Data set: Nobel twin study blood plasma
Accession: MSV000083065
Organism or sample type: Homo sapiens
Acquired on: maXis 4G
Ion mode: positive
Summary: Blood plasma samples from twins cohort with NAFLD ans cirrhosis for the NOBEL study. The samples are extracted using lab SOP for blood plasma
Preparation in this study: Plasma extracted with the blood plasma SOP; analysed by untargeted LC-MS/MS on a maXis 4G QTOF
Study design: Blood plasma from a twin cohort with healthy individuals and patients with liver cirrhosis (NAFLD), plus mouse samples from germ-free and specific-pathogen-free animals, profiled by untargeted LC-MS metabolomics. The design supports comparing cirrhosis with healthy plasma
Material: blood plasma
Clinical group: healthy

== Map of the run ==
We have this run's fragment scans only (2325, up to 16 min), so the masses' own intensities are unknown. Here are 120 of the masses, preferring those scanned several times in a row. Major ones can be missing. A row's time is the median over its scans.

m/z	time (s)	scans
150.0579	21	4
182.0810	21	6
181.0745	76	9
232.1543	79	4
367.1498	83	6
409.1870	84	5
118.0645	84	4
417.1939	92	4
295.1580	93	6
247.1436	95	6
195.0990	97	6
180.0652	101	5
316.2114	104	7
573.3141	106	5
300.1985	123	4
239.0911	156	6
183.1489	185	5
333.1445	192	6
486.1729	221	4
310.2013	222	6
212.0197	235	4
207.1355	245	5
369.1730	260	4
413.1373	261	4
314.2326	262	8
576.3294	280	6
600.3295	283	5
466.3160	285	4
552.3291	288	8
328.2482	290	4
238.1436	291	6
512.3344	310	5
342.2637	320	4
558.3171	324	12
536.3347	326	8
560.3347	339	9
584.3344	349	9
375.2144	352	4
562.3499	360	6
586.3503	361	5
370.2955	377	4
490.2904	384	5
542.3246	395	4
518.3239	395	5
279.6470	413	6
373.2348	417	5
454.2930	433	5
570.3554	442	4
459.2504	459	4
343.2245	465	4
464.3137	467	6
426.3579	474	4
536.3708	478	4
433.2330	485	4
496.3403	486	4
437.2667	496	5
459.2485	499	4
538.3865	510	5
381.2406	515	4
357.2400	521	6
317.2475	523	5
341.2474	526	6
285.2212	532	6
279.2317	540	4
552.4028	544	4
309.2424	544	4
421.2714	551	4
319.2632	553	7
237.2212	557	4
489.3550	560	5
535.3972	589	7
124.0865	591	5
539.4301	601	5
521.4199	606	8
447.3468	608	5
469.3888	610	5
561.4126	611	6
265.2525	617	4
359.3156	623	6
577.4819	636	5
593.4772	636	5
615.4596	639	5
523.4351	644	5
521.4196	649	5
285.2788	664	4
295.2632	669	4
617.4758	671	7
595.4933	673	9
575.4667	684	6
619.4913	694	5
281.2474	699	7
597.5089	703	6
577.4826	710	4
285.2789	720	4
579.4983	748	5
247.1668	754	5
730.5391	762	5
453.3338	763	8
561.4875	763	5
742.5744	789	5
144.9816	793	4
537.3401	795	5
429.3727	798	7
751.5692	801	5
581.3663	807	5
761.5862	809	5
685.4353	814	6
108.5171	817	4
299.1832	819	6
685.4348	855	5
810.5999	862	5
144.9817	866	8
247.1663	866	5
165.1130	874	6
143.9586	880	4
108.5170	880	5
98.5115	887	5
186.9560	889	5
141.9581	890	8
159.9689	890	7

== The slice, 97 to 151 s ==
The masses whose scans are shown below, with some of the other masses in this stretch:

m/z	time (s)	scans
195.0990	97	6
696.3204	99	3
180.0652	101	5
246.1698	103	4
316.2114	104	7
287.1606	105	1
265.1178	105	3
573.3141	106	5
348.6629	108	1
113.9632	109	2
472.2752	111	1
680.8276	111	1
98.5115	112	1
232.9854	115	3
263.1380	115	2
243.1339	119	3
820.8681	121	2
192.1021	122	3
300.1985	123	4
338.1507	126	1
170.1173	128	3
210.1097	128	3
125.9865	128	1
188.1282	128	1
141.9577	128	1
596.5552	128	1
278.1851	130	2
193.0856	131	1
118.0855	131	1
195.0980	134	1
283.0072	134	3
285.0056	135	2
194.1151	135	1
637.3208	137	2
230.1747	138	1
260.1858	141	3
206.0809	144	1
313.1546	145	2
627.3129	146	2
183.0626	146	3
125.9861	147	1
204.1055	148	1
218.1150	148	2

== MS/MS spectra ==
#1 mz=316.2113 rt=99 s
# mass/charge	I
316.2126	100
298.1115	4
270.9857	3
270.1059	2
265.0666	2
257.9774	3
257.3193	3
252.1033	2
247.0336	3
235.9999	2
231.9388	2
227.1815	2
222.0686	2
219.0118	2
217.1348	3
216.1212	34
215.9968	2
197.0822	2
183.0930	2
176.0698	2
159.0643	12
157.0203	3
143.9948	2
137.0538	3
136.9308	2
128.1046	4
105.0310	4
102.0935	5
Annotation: Best ion formula, uncertain: C16H30NO5+.

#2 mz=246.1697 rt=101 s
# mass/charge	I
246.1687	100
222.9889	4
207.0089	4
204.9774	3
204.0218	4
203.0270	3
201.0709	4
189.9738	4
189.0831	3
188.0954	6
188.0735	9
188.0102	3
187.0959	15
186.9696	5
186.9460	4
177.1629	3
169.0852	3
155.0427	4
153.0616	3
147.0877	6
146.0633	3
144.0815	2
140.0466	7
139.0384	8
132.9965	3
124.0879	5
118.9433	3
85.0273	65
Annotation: The ion is C12H24NO4+. Confidence 0.99.

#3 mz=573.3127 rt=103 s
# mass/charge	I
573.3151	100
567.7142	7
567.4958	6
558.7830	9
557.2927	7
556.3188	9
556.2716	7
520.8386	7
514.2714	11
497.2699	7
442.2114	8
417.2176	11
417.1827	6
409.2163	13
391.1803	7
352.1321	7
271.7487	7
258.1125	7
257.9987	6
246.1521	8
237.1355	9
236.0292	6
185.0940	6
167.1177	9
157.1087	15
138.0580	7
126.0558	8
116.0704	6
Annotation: Best ion formula, uncertain: C27H41N8O6+. This scan alone may not settle the call.

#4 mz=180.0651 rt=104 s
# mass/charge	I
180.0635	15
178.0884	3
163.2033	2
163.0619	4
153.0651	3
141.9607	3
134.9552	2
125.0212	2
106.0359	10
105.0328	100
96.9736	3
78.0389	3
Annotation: Mass differences fit C2H5NO2 to 105.0328. The ion is C9H10NO3+. Confidence 0.97. Likely class: Benzene and substituted derivatives. This scan alone may not settle the call.

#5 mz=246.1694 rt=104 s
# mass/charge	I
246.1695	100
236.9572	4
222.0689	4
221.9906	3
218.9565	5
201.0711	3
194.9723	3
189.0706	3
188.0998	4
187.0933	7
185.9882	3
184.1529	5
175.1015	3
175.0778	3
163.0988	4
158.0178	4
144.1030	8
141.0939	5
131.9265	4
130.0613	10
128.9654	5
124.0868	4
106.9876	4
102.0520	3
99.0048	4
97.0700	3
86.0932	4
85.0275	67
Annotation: Best ion formula, uncertain: C12H24NO4+. Confidence 0.83.

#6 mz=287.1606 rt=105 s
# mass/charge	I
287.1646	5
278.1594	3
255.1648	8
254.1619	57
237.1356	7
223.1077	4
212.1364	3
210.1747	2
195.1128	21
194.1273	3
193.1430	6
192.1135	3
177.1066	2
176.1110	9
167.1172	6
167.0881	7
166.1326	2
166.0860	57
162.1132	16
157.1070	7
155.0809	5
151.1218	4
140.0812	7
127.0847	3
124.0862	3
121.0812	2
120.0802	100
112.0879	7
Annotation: Low-mass fragments fit 167.1172 C9H15N2O+, 166.0860 C9H12NO2+, 140.0812 C6H10N3O+, 120.0802 C8H10N+. No confident formula. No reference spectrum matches.

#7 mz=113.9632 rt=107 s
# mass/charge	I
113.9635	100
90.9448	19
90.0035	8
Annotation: Reads as inorganic or metal-containing ion. This scan alone may not settle the call. Confidence 0.77.

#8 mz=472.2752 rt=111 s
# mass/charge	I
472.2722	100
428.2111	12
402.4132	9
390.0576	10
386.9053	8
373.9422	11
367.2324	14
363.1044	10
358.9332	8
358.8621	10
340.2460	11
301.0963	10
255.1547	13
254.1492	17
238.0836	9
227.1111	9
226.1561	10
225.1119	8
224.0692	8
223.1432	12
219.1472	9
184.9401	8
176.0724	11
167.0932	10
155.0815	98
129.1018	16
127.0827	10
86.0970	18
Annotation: Low-mass fragments fit 155.0815 C7H11N2O2+, 129.1018 C6H13N2O+. No confident formula. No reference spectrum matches.

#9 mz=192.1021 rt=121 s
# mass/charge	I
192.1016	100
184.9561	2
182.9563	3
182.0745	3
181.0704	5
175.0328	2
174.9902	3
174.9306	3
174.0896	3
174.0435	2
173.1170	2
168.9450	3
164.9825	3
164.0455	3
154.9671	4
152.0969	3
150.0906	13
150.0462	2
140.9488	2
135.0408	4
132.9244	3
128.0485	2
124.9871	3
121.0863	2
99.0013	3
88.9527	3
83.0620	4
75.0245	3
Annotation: Mass differences fit C2H2O to 150.0906. Best ion formula, uncertain: C11H14NO2+.

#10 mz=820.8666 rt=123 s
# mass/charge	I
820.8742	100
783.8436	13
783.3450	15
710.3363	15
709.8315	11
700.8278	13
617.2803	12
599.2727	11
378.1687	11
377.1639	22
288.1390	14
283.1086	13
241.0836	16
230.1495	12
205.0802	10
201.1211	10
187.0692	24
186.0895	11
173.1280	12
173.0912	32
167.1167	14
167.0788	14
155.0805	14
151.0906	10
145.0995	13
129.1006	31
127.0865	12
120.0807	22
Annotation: Low-mass fragments fit 173.1280 C8H17N2O2+, 173.0912 C7H13N2O3+, 155.0805 C7H11N2O2+, 127.0865 C6H11N2O+, 120.0807 C8H10N+. No confident formula. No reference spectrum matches.

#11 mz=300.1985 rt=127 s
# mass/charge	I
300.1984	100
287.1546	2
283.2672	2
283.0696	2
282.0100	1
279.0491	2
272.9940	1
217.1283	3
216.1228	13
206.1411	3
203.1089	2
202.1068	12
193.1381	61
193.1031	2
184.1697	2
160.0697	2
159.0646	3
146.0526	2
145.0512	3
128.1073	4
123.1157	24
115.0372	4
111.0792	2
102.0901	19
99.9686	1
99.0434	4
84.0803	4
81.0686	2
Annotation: Low-mass fragments fit 99.0434 C5H7O2+, 84.0803 C5H10N+. No confident formula. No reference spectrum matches.

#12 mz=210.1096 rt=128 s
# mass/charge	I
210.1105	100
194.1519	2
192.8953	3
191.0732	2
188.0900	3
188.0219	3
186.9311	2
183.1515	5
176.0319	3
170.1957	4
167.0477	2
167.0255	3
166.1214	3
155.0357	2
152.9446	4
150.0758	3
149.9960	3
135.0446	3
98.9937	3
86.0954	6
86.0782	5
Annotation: Best ion formula, uncertain: C9H17NNaO3+. This scan alone may not settle the call.

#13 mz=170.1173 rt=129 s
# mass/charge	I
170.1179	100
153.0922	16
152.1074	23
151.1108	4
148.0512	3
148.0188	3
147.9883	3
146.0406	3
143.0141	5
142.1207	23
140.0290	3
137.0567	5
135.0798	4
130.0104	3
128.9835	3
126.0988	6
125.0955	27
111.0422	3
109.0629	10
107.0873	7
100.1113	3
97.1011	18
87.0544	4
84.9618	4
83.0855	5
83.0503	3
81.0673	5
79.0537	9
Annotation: Mass differences fit H2O to 152.1074, H2O + NH3 to 135.0798, CH3NO to 125.0955, C3H9NO2 to 79.0537. The ion is C9H16NO2+. This scan alone may not settle the call.

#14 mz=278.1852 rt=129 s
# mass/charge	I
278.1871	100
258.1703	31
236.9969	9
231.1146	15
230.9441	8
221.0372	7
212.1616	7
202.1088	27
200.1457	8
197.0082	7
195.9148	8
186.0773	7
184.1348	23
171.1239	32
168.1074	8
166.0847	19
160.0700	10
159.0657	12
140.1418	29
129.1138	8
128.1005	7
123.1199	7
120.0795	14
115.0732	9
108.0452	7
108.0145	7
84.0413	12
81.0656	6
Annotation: No confident formula. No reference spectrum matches.

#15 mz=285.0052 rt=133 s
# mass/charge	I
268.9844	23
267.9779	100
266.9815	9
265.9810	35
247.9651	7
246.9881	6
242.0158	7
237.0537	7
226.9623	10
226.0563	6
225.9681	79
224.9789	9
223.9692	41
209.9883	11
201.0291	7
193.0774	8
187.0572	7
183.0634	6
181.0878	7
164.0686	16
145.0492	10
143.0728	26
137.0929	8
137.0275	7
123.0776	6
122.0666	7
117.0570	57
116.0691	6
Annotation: Mass differences fit NH3 to 267.9779. No confident formula. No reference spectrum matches.

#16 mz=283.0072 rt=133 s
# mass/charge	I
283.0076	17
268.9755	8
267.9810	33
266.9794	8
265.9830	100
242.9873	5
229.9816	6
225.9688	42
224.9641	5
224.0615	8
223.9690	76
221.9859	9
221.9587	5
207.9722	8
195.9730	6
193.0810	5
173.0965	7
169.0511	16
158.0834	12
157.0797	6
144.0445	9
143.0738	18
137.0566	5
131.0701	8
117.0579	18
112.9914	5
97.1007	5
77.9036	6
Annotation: Best ion formula, uncertain: C11H12BrN2O2+. This scan alone may not settle the call.

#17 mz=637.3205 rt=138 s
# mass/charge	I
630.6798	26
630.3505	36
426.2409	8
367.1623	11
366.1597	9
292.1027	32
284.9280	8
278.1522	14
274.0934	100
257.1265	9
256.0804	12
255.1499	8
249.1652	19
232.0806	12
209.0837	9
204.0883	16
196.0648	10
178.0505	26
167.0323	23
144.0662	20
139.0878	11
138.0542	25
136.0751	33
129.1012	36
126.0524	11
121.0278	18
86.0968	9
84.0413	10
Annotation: Low-mass fragments fit 138.0542 C7H8NO2+, 136.0751 C8H10NO+, 129.1012 C6H13N2O+. No confident formula. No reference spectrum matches.

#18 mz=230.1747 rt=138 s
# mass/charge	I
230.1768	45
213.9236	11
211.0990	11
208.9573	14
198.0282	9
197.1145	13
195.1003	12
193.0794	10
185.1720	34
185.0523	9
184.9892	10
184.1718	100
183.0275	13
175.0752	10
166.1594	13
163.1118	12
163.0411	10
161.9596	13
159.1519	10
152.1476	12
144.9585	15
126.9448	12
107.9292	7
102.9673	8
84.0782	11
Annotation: Mass differences fit CH2O2 + H2O to 166.1594. Best ion formula, uncertain: C12H24NO3+.

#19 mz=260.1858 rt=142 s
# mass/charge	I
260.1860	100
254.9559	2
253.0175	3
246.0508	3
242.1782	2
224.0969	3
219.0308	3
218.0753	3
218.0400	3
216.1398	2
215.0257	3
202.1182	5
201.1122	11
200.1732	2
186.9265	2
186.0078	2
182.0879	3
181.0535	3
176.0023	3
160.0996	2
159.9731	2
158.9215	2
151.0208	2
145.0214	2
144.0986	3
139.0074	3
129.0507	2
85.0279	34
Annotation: The ion is C13H26NO4+. Confidence 0.97. Likely class: Fatty Acyls.

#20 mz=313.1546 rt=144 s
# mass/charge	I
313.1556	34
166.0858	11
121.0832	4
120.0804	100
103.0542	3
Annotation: Phe-Phe, NC(Cc1ccccc1)C(=O)NC(Cc1ccccc1)C(=O)O or a close isomer (C18H20N2O3, [M+H]+). Confidence 0.95. Likely class: Carboxylic acids and derivatives.
Structure candidates for C18H20N2O3 [M+H]+, most likely first: Phe-Phe, NC(Cc1ccccc1)C(=O)NC(Cc1ccccc1)C(=O)O: 0.48 | not listed: 0.52

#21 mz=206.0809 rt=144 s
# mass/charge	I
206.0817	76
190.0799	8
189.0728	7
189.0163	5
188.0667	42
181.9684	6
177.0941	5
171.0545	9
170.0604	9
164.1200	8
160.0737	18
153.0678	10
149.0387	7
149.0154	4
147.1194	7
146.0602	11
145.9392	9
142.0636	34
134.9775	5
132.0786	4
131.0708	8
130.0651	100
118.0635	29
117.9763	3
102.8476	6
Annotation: Mass differences fit C2H4O2 to 146.0602, CH2O2 + H2O to 142.0636. The ion is C11H12NO3+. This scan alone may not settle the call.

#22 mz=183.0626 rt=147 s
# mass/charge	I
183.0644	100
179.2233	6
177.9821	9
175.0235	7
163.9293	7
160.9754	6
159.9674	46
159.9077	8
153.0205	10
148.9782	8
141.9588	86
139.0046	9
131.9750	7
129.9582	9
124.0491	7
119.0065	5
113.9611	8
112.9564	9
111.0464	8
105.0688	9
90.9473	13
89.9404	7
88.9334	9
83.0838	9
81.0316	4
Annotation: Reads as inorganic or metal-containing ion. This scan alone may not settle the call. Confidence 0.78.

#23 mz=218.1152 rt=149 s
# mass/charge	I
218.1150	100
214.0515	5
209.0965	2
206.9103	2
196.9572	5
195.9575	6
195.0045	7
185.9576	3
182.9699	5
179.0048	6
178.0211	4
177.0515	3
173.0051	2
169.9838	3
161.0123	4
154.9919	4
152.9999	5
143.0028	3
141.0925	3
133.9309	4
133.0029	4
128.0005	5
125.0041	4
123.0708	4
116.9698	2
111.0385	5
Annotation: Best ion formula, uncertain: C11H17NNaO2+. This ion alone may not settle the call.

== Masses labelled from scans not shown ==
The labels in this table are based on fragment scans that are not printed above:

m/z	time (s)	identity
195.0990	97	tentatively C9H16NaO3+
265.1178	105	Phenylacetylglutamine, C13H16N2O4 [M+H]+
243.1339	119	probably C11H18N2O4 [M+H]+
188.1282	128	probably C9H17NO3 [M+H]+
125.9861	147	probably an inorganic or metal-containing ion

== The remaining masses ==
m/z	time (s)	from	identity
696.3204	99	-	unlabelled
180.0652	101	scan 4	probably C9H10NO3+
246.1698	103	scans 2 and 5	C12H24NO4+
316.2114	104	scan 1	tentatively C16H30NO5+
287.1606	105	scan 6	unlabelled
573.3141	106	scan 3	tentatively C27H41N8O6+
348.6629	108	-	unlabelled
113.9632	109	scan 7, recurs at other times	probably an inorganic or metal-containing ion (perhaps background, or a peak's tail)
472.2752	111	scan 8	unlabelled
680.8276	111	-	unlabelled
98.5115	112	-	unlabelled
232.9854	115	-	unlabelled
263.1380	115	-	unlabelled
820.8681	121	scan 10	unlabelled
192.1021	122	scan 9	tentatively C11H14NO2+
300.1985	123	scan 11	unlabelled
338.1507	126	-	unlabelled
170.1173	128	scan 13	probably C9H16NO2+
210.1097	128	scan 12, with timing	probably [M+Na]+ of the molecule that gives 188.1282 (C9H17NO3)
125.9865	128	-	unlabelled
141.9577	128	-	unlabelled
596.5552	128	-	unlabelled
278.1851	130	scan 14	unlabelled
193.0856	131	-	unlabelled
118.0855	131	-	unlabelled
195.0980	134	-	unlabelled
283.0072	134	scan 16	tentatively C11H12BrN2O2+
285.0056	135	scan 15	unlabelled
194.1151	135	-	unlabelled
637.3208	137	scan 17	unlabelled
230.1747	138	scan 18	tentatively C12H24NO3+
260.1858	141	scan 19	C13H26NO4+
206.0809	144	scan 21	probably C11H12NO3+
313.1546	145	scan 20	Phe-Phe or an isomer, C18H20N2O3 [M+H]+
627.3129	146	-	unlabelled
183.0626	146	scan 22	probably an inorganic or metal-containing ion
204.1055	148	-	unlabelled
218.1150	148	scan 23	tentatively C11H17NNaO2+

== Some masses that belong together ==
- At 128 s, 2 masses probably come from one molecule, C9H17NO3: 188.1282 [M+H]+ and 210.1097 [M+Na]+.